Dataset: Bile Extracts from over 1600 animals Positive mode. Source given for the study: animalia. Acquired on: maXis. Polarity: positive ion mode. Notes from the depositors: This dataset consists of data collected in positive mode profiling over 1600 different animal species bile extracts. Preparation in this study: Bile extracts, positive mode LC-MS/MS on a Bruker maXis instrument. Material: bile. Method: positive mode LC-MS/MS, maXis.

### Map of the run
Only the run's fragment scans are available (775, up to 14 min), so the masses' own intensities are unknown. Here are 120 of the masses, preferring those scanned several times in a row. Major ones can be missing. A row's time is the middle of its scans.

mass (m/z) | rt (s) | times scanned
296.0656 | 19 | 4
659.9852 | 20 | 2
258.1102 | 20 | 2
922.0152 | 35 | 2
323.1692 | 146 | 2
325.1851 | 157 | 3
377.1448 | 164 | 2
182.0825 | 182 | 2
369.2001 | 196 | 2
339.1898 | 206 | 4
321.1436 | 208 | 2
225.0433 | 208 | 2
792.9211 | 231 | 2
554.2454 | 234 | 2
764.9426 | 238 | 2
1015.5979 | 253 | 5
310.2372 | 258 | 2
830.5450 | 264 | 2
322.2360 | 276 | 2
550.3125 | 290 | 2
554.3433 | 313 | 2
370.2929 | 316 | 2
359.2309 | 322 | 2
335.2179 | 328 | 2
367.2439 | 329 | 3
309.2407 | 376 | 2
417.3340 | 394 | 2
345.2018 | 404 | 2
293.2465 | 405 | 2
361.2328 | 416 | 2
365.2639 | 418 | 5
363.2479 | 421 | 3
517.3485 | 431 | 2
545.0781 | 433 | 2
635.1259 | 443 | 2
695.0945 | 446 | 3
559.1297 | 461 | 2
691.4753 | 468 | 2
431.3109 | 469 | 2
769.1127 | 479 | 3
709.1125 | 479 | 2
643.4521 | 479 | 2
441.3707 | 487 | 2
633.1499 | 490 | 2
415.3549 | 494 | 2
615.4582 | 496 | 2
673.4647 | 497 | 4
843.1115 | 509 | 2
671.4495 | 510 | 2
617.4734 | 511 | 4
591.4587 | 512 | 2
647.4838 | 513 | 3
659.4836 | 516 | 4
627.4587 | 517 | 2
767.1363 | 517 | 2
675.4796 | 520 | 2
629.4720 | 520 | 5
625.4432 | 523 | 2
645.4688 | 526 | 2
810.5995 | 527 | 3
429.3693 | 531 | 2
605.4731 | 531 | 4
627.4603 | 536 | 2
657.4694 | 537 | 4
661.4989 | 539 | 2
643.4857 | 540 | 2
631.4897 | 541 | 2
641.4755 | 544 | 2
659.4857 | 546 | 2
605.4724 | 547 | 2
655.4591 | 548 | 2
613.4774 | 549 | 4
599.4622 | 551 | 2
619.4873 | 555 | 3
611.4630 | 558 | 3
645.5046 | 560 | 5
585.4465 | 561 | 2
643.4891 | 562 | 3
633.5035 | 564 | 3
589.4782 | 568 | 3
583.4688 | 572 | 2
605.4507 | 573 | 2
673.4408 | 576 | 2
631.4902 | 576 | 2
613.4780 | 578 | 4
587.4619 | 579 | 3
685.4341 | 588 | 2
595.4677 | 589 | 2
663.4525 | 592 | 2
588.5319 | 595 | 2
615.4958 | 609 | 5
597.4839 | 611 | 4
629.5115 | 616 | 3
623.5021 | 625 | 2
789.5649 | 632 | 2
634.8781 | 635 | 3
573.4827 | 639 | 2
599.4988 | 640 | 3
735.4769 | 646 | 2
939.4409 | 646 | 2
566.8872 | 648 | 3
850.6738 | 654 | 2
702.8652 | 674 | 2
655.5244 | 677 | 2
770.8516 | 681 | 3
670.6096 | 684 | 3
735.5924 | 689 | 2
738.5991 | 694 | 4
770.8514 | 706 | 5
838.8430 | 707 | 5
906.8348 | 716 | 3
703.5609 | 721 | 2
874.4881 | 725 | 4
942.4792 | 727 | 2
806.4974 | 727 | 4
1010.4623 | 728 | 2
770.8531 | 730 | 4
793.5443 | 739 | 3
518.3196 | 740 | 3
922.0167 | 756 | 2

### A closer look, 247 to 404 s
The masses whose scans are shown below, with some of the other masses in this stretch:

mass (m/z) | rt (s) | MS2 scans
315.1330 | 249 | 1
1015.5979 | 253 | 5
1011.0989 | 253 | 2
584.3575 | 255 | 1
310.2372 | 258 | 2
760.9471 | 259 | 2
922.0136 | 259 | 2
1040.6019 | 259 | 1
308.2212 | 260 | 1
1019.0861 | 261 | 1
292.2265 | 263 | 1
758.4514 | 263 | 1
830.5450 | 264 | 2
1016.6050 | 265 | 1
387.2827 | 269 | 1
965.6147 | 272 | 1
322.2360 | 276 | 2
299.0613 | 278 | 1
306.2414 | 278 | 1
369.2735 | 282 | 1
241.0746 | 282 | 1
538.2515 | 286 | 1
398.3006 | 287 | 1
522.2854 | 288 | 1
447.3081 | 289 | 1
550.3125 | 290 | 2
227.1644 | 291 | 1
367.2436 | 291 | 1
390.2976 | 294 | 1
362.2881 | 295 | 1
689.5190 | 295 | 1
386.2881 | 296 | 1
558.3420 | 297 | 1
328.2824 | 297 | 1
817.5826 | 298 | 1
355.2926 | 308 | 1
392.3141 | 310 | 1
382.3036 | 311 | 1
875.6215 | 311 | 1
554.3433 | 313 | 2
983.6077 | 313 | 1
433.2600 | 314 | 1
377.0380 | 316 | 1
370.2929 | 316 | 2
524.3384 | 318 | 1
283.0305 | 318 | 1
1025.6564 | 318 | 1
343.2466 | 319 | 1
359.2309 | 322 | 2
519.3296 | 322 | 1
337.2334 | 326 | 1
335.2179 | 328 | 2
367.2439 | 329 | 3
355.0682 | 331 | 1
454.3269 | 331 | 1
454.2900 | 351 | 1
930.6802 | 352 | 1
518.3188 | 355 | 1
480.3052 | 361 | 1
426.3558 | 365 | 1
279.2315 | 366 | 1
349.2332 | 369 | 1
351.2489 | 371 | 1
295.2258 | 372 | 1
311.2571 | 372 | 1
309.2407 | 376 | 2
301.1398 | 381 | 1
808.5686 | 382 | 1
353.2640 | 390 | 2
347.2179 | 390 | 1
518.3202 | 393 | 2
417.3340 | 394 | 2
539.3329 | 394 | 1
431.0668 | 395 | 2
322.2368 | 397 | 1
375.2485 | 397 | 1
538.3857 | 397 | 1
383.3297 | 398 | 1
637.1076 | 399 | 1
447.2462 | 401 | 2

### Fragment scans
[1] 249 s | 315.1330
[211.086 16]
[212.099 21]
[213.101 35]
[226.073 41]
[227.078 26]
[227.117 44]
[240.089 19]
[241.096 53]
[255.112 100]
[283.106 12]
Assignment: Ion C17H19N2O4+, likely [M+H]+ of C17H18N2O4; structure open.
Assigned peaks: 211.086: C13H11N2O+; 213.101: C13H13N2O+; 227.117: C14H15N2O+; 241.096: C14H13N2O2+; 255.112: C15H15N2O2+; 283.106: C16H15N2O3+

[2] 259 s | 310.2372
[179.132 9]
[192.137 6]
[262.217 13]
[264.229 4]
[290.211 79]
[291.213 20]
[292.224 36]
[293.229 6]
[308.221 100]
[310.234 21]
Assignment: Best ion formula, uncertain: C18H32NO3+.

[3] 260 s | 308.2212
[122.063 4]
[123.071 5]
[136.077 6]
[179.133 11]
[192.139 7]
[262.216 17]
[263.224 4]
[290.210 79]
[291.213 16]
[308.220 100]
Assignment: Tentatively O=C(O)CC1(CN2CC3(CCCCC3)CC2=O)CCCCC1 (C18H29NO3, [M+H]+). This scan alone may not settle the call.
Assigned peaks: 192.139: C12H18NO+; 262.216: C17H28NO+; 290.210: C18H28NO2+; 308.220: C18H30NO3+ precursor
Possible structures for C18H29NO3 [M+H]+ (probability): O=C(O)CC1(CN2CC3(CCCCC3)CC2=O)CCCCC1 52%; 1-hydroxy-12-(5-hydroxy-6-methylpyridin-2-yl)dodecan-6-one, Cc1nc(CCCCCCC(=O)CCCCCO)ccc1O 6%; other 42%

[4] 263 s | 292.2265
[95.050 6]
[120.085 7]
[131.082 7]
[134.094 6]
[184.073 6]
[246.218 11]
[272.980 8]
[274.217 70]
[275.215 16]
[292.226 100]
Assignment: Ion C18H30NO2+, likely [M+H]+ of C18H29NO2; structure open.
Assigned peaks: 95.050: C6H7O+; 274.217: C18H28NO+; 292.226: C18H30NO2+ precursor

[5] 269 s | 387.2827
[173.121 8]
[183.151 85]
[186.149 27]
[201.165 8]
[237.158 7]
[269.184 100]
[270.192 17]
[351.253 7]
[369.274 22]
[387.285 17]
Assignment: Losses from the precursor: H2O to 369.274.

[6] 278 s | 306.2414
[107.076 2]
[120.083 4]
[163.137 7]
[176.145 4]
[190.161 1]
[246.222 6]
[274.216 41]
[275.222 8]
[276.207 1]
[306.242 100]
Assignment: Best ion formula, uncertain: C19H32NO2+.
Assigned peaks: 176.145: C12H18N+; 246.222: C17H28N+; 274.216: C18H28NO+; 306.242: C19H32NO2+ precursor

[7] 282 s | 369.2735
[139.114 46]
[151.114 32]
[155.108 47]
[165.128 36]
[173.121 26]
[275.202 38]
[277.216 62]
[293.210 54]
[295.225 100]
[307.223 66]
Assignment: Best ion formula, uncertain: C20H37N2O4+. Another ion of the same compound would help confirm this.
Assigned peaks: 165.128: C11H17O+; 275.202: C18H27O2+; 277.216: C18H29O2+; 293.210: C18H29O3+; 295.225: C18H31O3+; 307.223: C19H31O3+

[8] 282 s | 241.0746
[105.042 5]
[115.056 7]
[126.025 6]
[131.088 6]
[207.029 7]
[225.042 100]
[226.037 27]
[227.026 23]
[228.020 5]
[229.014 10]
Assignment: Reads as siloxane background ion.

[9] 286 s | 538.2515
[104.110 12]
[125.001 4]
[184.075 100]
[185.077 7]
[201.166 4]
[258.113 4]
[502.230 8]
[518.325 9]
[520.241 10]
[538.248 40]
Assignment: Level 4: C27H32FN7O4 | [M+H]+.
Assigned peaks: 201.166: C12H22FO+; 520.241: C27H31FN7O3+

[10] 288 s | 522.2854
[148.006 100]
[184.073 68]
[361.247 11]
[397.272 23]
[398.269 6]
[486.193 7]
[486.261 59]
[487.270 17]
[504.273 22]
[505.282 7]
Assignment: [M+Na]+ of C26H45NO6S. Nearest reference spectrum Taurodeoxycholic acid, CC(CCC(=O)NCCS(=O)(=O)O)C1CCC2C3CCC4CC(O)CCC4(C)C3CC(O)C12C; the fit is partial, so an isomer is as likely. Alternative with the same formula: Taurochenodeoxycholic acid (CC(CCC(=O)NCCS(=O)(=O)O)C1CCC2C3C(O)CC4CC(O)CCC4(C)C3CCC12C).
Assigned peaks: 148.006: C4H6NO3S+; 504.273: C26H43NNaO5S+

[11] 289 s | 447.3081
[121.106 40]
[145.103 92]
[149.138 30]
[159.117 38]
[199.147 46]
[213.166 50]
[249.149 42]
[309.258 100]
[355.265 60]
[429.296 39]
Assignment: The ion is C27H43O5+. Class: Steroids and steroid derivatives.
Assigned peaks: 159.117: C12H15+; 199.147: C15H19+; 213.166: C16H21+; 249.149: C15H21O3+; 309.258: C23H33+; 355.265: C24H35O2+; 429.296: C27H41O4+
Possible structures for C27H42O5 [M+H]+ (probability): COC(=O)CCC(C)C1CCC2C3CCC4CC(OC(C)=O)CCC4(C)C3CC(=O)C12C 39%; COC(=O)CCC(C)C1CCC2C3CC(=O)C4CC(OC(C)=O)CCC4(C)C3CCC12C 7%; other 54%

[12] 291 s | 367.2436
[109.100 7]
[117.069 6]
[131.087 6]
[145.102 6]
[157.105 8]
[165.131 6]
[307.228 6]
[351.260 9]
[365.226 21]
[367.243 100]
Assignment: Best ion formula, uncertain: C21H35O5+. The call may need more than this one scan.

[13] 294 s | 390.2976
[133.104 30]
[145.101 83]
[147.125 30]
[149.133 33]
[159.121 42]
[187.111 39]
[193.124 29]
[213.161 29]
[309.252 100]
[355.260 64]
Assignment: Best ion formula, uncertain: C24H40NO3+. Some main peaks are unassigned, so the spectrum may be mixed.

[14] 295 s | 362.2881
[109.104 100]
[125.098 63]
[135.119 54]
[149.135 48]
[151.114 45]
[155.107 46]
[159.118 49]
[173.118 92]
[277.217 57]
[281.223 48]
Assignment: Best ion formula, uncertain: C19H40NO5+. Some main peaks are unassigned, so the spectrum may be mixed.

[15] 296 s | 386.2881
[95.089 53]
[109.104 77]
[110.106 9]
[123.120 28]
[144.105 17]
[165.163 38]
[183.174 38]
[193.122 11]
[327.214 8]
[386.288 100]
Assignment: Best ion formula, uncertain: C21H40NO5+. This scan alone may not settle the call.

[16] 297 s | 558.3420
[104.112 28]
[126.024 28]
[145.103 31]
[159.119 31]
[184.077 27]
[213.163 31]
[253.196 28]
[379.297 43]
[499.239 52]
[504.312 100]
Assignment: [M+H]+ of C29H51NO7S; a weak lead is CC(CCCC(C)C1CCC2C3C(O)CC4CC(O)CCC4(C)C3CC(O)C12C)C(=O)NCCS(=O)(=O)O or something close to it. Class: Steroids and steroid derivatives.
Assigned peaks: 145.103: C11H13+; 159.119: C9H19S+; 213.163: C16H21+; 379.297: C27H39O+; 504.312: C29H46NO4S+
Possible structures for C29H51NO7S [M+H]+ (probability): CC(CCCC(C)C1CCC2C3C(O)CC4CC(O)CCC4(C)C3CC(O)C12C)C(=O)NCCS(=O)(=O)O 26%; CC(CCCC(C)C1CCC2C3C(O)CC4CC(O)CC(O)C4(C)C3CCC12C)C(=O)NCCS(=O)(=O)O 8%; other 66%

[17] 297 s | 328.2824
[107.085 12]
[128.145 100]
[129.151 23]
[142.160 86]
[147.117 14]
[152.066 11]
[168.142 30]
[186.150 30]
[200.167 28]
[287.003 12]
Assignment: Best ion formula, uncertain: C19H38NO3+. Some main peaks are unassigned, so the spectrum may be mixed.

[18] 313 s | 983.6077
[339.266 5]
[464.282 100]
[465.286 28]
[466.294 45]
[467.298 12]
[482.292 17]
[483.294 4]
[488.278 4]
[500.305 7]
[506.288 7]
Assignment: Tentatively the lipid LPC 16:2 (C24H46NO7P, [2M+H]+). Another ion of the same compound would help confirm this.

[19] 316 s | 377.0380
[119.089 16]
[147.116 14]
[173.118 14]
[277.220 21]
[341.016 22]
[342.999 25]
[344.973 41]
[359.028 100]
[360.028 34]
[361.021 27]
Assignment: Losses from the precursor: H2O to 359.028.

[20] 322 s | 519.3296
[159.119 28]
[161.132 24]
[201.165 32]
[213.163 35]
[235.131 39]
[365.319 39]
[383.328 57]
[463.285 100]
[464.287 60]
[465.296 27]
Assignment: Best ion formula, uncertain: C30H47O7+.
Assigned peaks: 161.132: C12H17+; 201.165: C15H21+; 213.163: C16H21+; 235.131: C14H19O3+; 365.319: C27H41+; 383.328: C27H43O+; 465.296: C30H41O4+

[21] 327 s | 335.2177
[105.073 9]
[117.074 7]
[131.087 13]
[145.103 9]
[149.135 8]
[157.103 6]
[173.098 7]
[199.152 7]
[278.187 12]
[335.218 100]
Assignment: Best ion formula, uncertain: C20H31O4+.

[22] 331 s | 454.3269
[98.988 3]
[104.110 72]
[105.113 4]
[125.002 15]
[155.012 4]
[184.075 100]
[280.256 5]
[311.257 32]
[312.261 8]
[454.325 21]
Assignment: The ion is C22H49NO6P+.

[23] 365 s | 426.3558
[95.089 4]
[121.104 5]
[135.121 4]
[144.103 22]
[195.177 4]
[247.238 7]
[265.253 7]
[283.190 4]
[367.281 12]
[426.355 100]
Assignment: The ion is C25H48NO4+. This scan alone may not settle the call.

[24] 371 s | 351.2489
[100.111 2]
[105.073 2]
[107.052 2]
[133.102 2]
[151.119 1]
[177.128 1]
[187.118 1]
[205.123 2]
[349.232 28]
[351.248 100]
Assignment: Fragments with one fitting formula: 133.102 C10H13+, 100.111 C6H14N+.

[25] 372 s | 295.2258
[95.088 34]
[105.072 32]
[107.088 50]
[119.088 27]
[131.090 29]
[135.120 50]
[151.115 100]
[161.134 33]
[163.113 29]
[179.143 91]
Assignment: The ion is C18H31O3+. This scan alone may not settle the call. Some main peaks are unassigned, so the spectrum may be mixed.

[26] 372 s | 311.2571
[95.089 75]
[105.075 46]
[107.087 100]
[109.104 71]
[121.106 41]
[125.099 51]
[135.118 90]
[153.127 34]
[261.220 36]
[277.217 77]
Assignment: Best ion formula, uncertain: C19H35O3+. Some main peaks are unassigned, so the spectrum may be mixed.

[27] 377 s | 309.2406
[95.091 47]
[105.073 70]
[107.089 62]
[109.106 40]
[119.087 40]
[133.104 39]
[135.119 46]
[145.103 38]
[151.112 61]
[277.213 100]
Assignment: Best ion formula, uncertain: C19H33O3+. This scan alone may not settle the call. Some main peaks are unassigned, so the spectrum may be mixed.

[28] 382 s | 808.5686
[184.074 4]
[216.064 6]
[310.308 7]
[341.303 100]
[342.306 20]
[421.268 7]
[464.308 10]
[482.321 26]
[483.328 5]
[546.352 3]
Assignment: Tentatively the lipid PS 36:0;O (C42H82NO11P, [M+H]+).
Assigned peaks: 310.308: C20H40NO+; 341.303: C21H41O3+; 482.321: C23H49NO7P+; 483.328: C27H47O7+

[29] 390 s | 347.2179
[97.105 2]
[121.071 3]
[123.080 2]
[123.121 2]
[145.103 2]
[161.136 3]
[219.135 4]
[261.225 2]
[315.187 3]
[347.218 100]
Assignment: Best ion formula, uncertain: C21H31O4+. The call may need more than this one scan.

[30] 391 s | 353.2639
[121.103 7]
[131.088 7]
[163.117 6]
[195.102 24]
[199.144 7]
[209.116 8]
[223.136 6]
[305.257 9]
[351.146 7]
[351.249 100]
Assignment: The ion is C21H37O4+. This scan alone may not settle the call. Some main peaks are unassigned, so the spectrum may be mixed.

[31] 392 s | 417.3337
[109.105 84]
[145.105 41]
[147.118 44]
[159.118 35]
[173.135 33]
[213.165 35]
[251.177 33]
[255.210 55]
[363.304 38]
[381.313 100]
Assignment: The ion is C27H45O3+. Some main peaks are unassigned, so the spectrum may be mixed.

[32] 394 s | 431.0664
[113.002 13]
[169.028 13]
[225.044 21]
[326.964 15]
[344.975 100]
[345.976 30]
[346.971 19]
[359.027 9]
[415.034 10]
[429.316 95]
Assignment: Reads as inorganic or metal-containing ion. This scan alone may not settle the call.

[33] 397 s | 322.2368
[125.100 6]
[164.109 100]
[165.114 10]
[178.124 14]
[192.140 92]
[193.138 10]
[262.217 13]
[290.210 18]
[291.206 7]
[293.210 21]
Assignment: Best ion formula, uncertain: C19H32NO3+. This scan alone may not settle the call.
Assigned peaks: 164.109: C10H14NO+; 178.124: C11H16NO+; 192.140: C12H18NO+; 262.217: C17H28NO+; 290.210: C18H28NO2+; 293.210: C18H29O3+

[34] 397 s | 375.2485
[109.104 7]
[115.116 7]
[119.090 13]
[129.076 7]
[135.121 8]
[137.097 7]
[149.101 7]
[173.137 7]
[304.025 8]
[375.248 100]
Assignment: Best ion formula, uncertain: C23H35O4+. This scan alone may not settle the call.

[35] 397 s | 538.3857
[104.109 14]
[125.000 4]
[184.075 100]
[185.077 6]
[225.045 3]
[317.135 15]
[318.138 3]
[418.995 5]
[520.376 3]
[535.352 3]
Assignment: Tentatively the lipid LPC 19:0 (C27H56NO7P, [M+H]+).
Assigned peaks: 125.000: C2H6O4P+

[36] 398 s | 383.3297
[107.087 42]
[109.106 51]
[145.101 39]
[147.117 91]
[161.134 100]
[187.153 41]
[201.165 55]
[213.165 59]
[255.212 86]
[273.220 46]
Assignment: The ion is C27H43O+. This scan alone may not settle the call.

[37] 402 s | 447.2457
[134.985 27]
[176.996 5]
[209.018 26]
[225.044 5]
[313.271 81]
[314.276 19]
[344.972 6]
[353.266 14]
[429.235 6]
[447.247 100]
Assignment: [M+Na]+ of C20H41O7P; a weak lead is CCCCCCCCCCCCCCCC(=O)OCC(O)COP(=O)(O)OC or something close to it. Class: Glycerophospholipids.
Assigned peaks: 134.985: C3H4O4P+; 313.271: C19H37O3+; 353.266: C19H38NaO4+; 429.235: C20H39NaO6P+; 447.247: C20H41NaO7P+ precursor

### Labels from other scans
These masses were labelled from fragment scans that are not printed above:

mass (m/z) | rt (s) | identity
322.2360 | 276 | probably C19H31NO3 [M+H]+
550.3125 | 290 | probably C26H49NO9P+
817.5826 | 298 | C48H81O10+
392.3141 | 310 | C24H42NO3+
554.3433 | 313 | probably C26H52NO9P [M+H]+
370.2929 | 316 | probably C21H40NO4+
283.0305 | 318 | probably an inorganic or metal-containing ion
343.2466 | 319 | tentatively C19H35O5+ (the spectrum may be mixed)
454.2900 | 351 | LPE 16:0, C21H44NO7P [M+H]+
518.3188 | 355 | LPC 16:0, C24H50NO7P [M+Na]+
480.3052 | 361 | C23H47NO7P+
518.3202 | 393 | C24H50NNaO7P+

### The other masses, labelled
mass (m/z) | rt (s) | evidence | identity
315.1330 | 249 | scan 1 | probably C17H18N2O4 [M+H]+
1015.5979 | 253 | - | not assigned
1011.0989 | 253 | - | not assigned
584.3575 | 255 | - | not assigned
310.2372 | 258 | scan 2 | tentatively C18H32NO3+
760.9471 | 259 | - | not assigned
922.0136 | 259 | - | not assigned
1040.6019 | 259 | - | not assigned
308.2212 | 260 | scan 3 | tentatively O=C(O)CC1(CN2CC3(CCCCC3)CC2=O)CCCCC1, C18H29NO3 [M+H]+
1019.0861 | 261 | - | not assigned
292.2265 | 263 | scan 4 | probably C18H29NO2 [M+H]+
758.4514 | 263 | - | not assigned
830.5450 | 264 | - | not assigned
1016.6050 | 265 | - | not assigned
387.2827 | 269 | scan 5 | not assigned
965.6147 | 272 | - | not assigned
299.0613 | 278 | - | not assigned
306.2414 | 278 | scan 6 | tentatively C19H32NO2+
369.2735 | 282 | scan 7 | tentatively C20H37N2O4+
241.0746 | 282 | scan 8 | probably a siloxane background ion
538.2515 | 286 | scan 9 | probably C27H32FN7O4 [M+H]+
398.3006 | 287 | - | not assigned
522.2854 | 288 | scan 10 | tentatively Taurodeoxycholic acid or an isomer, C26H45NO6S [M+Na]+
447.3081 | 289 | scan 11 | C27H43O5+
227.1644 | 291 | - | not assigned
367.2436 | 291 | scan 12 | tentatively C21H35O5+
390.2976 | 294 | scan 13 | tentatively C24H40NO3+ (the spectrum may be mixed)
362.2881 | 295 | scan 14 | tentatively C19H40NO5+ (the spectrum may be mixed)
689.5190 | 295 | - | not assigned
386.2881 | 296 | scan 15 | tentatively C21H40NO5+
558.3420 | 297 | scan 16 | tentatively CC(CCCC(C)C1CCC2C3C(O)CC4CC(O)CCC4(C)C3CC(O)C12C)C(=O)NCCS(=O)(=O)O or an isomer, C29H51NO7S [M+H]+
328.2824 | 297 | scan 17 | tentatively C19H38NO3+ (the spectrum may be mixed)
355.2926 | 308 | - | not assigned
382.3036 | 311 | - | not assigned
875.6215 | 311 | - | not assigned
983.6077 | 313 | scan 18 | tentatively LPC 16:2, C24H46NO7P [2M+H]+
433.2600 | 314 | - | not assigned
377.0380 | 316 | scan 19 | not assigned
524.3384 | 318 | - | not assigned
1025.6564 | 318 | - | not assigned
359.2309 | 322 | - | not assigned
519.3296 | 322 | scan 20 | tentatively C30H47O7+
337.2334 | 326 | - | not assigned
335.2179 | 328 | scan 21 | tentatively C20H31O4+
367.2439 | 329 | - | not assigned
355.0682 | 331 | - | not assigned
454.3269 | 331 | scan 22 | probably C22H49NO6P+
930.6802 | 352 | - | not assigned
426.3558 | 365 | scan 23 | probably C25H48NO4+
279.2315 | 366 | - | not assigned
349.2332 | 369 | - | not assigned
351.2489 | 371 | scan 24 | not assigned
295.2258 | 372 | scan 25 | probably C18H31O3+ (the spectrum may be mixed)
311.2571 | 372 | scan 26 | tentatively C19H35O3+ (the spectrum may be mixed)
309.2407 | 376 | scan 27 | tentatively C19H33O3+ (the spectrum may be mixed)
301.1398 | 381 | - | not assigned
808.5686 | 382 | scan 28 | tentatively PS 36:0;O, C42H82NO11P [M+H]+
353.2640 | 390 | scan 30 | probably C21H37O4+ (the spectrum may be mixed)
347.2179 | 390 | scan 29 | tentatively C21H31O4+
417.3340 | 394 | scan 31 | probably C27H45O3+ (the spectrum may be mixed)
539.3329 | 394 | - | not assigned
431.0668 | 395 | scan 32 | probably an inorganic or metal-containing ion
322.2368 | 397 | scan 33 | tentatively C19H32NO3+
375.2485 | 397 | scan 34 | tentatively C23H35O4+
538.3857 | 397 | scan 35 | tentatively LPC 19:0, C27H56NO7P [M+H]+
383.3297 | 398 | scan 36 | probably C27H43O+
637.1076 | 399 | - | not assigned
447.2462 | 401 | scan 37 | tentatively CCCCCCCCCCCCCCCC(=O)OCC(O)COP(=O)(O)OC or an isomer, C20H41O7P [M+Na]+